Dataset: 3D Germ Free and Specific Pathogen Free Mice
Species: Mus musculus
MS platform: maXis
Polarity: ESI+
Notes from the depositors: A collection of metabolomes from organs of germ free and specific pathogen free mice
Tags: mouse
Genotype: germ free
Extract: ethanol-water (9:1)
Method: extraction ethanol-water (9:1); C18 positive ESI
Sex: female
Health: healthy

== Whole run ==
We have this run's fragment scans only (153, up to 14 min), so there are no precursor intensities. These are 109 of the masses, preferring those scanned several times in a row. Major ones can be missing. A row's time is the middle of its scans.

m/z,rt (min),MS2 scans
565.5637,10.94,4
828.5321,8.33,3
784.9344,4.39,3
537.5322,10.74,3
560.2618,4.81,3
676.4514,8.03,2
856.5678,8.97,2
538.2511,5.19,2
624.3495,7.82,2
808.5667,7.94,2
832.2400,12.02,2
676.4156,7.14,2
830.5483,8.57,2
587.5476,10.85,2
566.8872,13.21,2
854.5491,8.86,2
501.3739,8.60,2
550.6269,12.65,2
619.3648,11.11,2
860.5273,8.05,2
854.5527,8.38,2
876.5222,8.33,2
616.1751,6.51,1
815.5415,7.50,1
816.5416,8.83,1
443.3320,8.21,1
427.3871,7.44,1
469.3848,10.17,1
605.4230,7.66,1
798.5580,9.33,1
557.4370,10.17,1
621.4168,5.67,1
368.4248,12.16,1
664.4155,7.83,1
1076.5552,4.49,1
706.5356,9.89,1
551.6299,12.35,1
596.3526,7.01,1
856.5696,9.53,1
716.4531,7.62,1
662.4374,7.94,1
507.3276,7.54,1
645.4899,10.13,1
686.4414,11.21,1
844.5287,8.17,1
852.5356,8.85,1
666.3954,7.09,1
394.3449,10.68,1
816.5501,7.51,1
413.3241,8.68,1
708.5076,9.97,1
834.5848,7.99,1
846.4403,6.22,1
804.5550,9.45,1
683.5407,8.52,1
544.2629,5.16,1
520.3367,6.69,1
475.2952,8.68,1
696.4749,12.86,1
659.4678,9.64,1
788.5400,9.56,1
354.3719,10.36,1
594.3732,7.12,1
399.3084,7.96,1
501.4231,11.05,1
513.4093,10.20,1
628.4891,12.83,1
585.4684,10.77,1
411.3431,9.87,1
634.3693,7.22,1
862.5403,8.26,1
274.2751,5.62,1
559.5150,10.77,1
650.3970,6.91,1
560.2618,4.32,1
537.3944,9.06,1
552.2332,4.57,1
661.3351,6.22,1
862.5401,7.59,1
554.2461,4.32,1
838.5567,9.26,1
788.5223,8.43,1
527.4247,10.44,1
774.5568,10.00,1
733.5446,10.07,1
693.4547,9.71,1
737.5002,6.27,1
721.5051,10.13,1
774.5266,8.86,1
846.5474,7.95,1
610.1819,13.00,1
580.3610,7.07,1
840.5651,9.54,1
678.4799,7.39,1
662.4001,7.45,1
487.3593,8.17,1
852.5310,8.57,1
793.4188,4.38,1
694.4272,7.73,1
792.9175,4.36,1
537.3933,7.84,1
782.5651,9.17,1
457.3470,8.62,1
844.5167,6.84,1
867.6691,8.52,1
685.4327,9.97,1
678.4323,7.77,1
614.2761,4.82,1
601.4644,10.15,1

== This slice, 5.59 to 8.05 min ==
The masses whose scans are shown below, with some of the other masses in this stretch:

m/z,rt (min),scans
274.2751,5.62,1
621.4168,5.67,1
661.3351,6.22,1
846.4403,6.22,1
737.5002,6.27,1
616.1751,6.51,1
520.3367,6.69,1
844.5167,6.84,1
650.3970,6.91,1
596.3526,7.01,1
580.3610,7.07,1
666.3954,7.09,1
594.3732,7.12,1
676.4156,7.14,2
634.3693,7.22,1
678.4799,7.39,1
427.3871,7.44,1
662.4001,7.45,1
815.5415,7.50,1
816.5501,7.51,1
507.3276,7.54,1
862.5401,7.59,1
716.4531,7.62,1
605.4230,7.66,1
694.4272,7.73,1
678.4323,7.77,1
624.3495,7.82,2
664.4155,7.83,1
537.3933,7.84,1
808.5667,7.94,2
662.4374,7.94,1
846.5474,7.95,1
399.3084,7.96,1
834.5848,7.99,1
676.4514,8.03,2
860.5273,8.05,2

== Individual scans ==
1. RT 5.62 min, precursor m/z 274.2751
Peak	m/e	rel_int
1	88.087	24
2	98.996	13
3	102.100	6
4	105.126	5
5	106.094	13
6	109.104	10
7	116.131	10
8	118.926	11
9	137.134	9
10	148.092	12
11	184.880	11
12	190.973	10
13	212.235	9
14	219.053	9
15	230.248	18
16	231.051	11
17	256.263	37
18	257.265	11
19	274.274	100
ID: The ion is C16H36NO2+. A better scan would help confirm this.

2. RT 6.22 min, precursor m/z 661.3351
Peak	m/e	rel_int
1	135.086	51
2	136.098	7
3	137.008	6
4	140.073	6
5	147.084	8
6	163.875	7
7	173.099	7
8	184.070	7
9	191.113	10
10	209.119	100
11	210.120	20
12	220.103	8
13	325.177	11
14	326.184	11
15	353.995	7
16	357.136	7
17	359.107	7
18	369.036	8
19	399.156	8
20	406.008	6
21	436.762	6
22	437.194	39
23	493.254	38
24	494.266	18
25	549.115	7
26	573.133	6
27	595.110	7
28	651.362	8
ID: Tentative composition C39H49O9+. A better scan would help confirm this.

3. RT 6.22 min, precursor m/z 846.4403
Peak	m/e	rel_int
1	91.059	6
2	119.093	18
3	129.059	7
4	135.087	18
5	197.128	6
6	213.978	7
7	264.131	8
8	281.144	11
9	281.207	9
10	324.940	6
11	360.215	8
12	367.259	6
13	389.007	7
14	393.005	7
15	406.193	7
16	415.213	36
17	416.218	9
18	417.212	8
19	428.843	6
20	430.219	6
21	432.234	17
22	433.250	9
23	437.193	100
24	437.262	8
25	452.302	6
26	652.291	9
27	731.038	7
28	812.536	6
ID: Tentative composition C48H64NO12+. This ion alone may not settle the call.
Peaks: 452.302 = C25H42NO6+; 437.193 = C33H25O+; 433.250 = C32H33O+; 432.234 = C31H30NO+; 417.212 = C20H33O9+; 415.213 = C24H31O6+; 406.193 = C14H32NO12+; 360.215 = C21H30NO4+

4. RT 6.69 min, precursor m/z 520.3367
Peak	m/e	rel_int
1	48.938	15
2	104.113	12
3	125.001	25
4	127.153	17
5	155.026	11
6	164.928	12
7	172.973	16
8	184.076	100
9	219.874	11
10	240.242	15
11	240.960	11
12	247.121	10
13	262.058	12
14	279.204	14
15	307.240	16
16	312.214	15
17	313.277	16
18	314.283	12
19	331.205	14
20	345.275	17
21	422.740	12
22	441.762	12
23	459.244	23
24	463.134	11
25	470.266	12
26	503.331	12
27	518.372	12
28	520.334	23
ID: The ion is C26H51NO7P+. A better scan would help confirm this.

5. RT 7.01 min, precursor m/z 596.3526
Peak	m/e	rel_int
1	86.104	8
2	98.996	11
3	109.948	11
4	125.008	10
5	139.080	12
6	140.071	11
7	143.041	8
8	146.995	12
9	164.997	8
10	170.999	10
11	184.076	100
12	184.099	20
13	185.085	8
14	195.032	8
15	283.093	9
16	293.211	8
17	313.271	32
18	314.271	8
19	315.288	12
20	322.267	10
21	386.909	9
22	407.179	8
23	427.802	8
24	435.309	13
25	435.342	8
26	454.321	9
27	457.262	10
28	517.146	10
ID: Tentatively the lipid PC 20:1;O2 (C28H54NO10P, [M+H]+). A better scan would help confirm this.
Peaks: 435.309 = C26H43O5+; 315.288 = C19H39O3+; 314.271 = C18H36NO3+; 293.211 = C18H29O3+; 283.093 = C10H20O7P+; 140.071 = C7H10NO2+; 98.996 = C3HNO3+•

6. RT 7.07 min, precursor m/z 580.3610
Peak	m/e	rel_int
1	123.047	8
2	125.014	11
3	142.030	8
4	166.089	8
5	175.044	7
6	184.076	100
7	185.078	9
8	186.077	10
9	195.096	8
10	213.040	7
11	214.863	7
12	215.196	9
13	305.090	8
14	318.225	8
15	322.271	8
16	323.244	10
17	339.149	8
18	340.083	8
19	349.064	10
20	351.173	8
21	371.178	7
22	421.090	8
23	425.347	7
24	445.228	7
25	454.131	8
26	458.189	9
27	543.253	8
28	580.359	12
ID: Tentative composition C28H55NO9P+. A better scan would help confirm this.
Peaks: 580.359 = precursor; 323.244 = C16H35O6+; 213.040 = C9H9O6+; 186.077 = C8H12NO4+

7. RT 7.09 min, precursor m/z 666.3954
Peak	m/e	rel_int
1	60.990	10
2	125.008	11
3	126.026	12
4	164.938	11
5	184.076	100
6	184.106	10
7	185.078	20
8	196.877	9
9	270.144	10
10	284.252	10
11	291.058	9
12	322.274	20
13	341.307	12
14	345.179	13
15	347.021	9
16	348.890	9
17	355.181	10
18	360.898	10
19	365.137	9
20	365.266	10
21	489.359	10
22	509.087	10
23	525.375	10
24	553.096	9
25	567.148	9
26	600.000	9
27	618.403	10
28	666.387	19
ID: Tentative composition C32H61NO11P+. A better scan would help confirm this.
Peaks: 489.359 = C30H49O5+; 345.179 = C16H27NO7+•; 341.307 = C24H39N+•; 322.274 = C20H36NO2+

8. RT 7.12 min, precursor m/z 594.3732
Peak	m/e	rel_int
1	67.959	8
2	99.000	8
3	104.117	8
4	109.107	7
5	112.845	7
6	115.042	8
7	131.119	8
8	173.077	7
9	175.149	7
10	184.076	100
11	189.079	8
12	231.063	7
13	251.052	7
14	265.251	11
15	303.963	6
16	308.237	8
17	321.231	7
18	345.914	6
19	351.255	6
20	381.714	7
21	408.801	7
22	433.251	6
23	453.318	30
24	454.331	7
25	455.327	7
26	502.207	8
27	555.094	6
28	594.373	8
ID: Tentative composition C29H57NO9P+. A better scan would help confirm this.
Peaks: 594.373 = precursor; 455.327 = C26H48O4P+; 454.331 = C22H49NO6P+; 351.255 = C21H35O4+; 308.237 = C22H30N+; 265.251 = C18H33O+; 251.052 = C5H16O9P+; 231.063 = C6H16O7P+; 175.149 = C13H19+

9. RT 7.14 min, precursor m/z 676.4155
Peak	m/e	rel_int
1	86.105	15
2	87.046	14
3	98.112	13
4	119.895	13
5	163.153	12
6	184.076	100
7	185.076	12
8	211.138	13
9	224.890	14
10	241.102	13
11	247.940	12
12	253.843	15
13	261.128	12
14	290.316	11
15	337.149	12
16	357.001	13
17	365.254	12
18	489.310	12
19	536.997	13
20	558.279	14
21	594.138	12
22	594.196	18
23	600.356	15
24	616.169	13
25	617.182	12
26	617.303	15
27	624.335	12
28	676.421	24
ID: Tentative composition C34H63NO10P+. A better scan would help confirm this. Some main peaks are unassigned, so the spectrum may be mixed.

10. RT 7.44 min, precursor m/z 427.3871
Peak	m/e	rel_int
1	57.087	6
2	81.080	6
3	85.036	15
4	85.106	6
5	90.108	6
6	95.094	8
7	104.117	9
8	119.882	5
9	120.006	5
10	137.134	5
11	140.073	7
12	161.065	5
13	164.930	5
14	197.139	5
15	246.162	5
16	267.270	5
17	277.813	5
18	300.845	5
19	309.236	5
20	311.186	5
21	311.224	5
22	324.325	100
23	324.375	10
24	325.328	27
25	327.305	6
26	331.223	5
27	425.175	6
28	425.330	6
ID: C25H51N2O3+; most likely C25H50N2O3 as [M+H]+. No structure assigned. A better scan would help confirm this.
Peaks: 327.305 = C24H39+; 324.325 = C21H42NO+
Candidates for C25H50N2O3 [M+H]+, with the chance of each: carboxymethyl-dimethyl-[3-(octadecanoylamino)propyl]azanium, CCCCCCCCCCCCCCCCCC(=O)NCCC[N+](C)(C)CC(=O)[O-], p=34%; CC(C)CCCCCCCCCCCCCCC(=O)NCCC[N+](C)(C)CC(=O)[O-], p=6%; something else, p=60%

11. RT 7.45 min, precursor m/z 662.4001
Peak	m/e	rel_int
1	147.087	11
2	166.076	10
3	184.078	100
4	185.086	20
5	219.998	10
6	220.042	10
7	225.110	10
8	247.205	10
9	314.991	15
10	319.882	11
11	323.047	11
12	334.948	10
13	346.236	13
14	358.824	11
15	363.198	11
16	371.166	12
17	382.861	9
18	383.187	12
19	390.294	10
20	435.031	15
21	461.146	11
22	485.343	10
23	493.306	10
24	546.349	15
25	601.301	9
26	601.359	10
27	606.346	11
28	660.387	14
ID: Tentative composition C33H61NO10P+. A better scan would help confirm this.

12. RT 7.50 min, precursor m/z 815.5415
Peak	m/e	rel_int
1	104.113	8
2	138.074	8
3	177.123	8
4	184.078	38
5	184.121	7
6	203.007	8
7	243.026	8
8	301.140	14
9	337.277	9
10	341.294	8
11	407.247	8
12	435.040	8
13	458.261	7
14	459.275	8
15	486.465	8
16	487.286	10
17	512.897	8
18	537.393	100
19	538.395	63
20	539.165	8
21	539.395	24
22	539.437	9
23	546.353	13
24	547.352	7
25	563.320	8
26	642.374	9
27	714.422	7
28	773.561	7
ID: Tentative composition C44H80O11P+. This ion alone may not settle the call.
Peaks: 539.395 = C31H55O7+; 537.393 = C28H58O7P+; 301.140 = C11H26O7P+; 243.026 = C6H12O8P+

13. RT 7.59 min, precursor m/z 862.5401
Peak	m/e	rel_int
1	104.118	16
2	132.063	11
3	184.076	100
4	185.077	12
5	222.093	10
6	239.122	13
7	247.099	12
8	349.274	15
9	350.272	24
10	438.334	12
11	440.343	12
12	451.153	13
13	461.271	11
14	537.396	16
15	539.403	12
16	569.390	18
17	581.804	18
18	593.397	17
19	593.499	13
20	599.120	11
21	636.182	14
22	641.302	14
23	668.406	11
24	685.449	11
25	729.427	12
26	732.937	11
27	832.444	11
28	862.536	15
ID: Tentative composition C44H81NO13P+. A better scan would help confirm this.
Peaks: 862.536 = precursor; 668.406 = C36H61O9P+•; 593.499 = C33H69O8+; 593.397 = C34H58O6P+; 537.396 = C28H57O9+; 349.274 = C22H37O3+; 247.099 = C17H13NO+•; 222.093 = C15H12NO+

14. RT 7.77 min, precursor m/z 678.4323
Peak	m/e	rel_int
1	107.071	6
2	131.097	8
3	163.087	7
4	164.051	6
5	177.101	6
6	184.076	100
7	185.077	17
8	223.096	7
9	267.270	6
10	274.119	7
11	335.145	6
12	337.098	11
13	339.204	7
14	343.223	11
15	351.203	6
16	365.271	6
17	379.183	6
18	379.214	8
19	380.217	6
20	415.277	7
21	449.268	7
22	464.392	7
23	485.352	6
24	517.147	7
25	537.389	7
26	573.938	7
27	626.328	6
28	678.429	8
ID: Tentatively the lipid PS 28:1 (C34H64NO10P, [M+H]+).
Peaks: 678.429 = precursor; 537.389 = C28H58O7P+; 464.392 = C25H54NO6+; 449.268 = C22H42O7P+; 343.223 = C15H36O6P+; 337.098 = C20H18O3P+; 274.119 = C12H21NO4P+; 267.270 = C18H35O+; 223.096 = C12H15O4+; 107.071 = C4H11O3+

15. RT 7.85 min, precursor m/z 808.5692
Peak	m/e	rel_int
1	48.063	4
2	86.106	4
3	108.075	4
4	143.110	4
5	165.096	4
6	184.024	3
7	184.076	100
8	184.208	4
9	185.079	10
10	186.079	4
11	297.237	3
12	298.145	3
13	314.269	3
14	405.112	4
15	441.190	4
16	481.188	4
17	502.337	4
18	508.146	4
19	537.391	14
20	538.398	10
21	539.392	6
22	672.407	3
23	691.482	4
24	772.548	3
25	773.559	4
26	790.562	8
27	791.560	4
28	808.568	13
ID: C42H83NO11P+; most likely C42H82NO11P as [M+H]+. No structure assigned.
Peaks: 808.568 = precursor; 790.562 = C42H81NO10P+ (loss of H2O); 539.392 = C31H55O7+; 537.391 = C28H58O7P+; 502.337 = C26H48NO8+
Candidates, with the chance of each: CCCCCCCCCCCCCCCC(=O)OCC(COP(=O)([O-])OCC[N+](C)(C)C)OC(=O)CCCCCCCC1OOC(CCCCCCCC)O1 as [M+H]+, p=49%; CCCCCCCCCCCCCCCC(=O)OCC(COP(=O)(O)OCC[N+](C)(C)C)OC(=O)CCCCCCCC1OOOC1CCCCCCCC as [M]+, p=5%; something else, p=46%

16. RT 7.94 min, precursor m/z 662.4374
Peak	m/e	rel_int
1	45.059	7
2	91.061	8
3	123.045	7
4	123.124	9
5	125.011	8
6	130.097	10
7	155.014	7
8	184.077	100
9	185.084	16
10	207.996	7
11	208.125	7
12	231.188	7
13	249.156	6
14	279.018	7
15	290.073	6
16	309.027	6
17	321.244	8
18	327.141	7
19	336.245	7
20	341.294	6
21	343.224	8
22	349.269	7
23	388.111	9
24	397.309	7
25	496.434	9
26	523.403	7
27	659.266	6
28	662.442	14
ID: Tentative composition C34H65NO9P+.
Peaks: 662.442 = precursor; 496.434 = C30H58NO4+; 397.309 = C20H46O5P+; 343.224 = C15H36O6P+; 321.244 = C20H33O3+; 185.084 = C12H11NO+•; 123.045 = C7H7O2+

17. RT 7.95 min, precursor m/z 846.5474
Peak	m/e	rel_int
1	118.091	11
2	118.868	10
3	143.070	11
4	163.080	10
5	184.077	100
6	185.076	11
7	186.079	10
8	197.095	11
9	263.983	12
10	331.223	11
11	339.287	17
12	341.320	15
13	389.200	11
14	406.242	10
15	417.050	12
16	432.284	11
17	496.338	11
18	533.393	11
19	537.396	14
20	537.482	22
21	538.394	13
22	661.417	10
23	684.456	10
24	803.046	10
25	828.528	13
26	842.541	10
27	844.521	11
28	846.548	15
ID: Tentative composition C44H81NO12P+.

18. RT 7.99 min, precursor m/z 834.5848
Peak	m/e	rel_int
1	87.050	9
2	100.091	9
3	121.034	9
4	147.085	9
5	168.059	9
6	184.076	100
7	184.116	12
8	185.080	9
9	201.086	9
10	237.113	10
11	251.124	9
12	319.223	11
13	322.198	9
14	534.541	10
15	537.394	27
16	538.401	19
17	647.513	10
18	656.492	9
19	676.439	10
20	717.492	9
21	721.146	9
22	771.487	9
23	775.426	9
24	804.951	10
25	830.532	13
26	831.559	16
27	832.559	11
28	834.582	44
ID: Tentative composition C44H85NO11P+.
Peaks: 834.582 = precursor; 647.513 = C39H69NO6+•; 538.401 = C31H57NO4P+; 237.113 = C13H17O4+

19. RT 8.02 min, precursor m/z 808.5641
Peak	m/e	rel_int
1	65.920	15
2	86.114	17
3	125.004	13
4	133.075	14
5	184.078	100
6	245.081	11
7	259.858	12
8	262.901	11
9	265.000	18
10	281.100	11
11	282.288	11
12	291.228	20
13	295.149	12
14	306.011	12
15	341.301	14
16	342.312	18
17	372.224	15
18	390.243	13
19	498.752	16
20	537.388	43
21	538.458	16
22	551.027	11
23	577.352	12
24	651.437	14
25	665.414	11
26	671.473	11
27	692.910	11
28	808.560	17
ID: Tentative composition C42H83NO11P+. A better scan would help confirm this. Some main peaks are unassigned, so the spectrum may be mixed.

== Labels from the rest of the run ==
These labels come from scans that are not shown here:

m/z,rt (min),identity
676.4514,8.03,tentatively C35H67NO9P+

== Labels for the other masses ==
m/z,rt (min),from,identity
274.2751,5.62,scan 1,probably C16H36NO2+
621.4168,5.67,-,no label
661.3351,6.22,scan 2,tentatively C39H49O9+
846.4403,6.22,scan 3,tentatively C48H64NO12+
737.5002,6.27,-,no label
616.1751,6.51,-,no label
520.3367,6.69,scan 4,probably C26H51NO7P+
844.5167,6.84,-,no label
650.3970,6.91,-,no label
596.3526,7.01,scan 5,"tentatively PC 20:1;O2, C28H54NO10P [M+H]+"
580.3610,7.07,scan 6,tentatively C28H55NO9P+
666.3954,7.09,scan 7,tentatively C32H61NO11P+
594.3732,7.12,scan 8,tentatively C29H57NO9P+
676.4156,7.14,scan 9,tentatively C34H63NO10P+ (the spectrum may be mixed)
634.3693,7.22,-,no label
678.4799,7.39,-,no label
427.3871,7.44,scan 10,probably C25H50N2O3 [M+H]+
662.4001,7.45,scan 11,tentatively C33H61NO10P+
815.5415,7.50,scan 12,tentatively C44H80O11P+
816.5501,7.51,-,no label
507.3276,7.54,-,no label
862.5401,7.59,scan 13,tentatively C44H81NO13P+
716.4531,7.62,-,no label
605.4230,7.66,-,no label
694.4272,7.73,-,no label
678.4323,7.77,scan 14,"tentatively PS 28:1, C34H64NO10P [M+H]+"
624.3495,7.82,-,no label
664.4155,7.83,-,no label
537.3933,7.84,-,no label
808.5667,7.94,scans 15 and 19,probably C42H82NO11P [M+H]+
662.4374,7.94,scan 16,tentatively C34H65NO9P+
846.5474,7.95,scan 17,tentatively C44H81NO12P+
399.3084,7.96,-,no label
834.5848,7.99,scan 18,tentatively C44H85NO11P+
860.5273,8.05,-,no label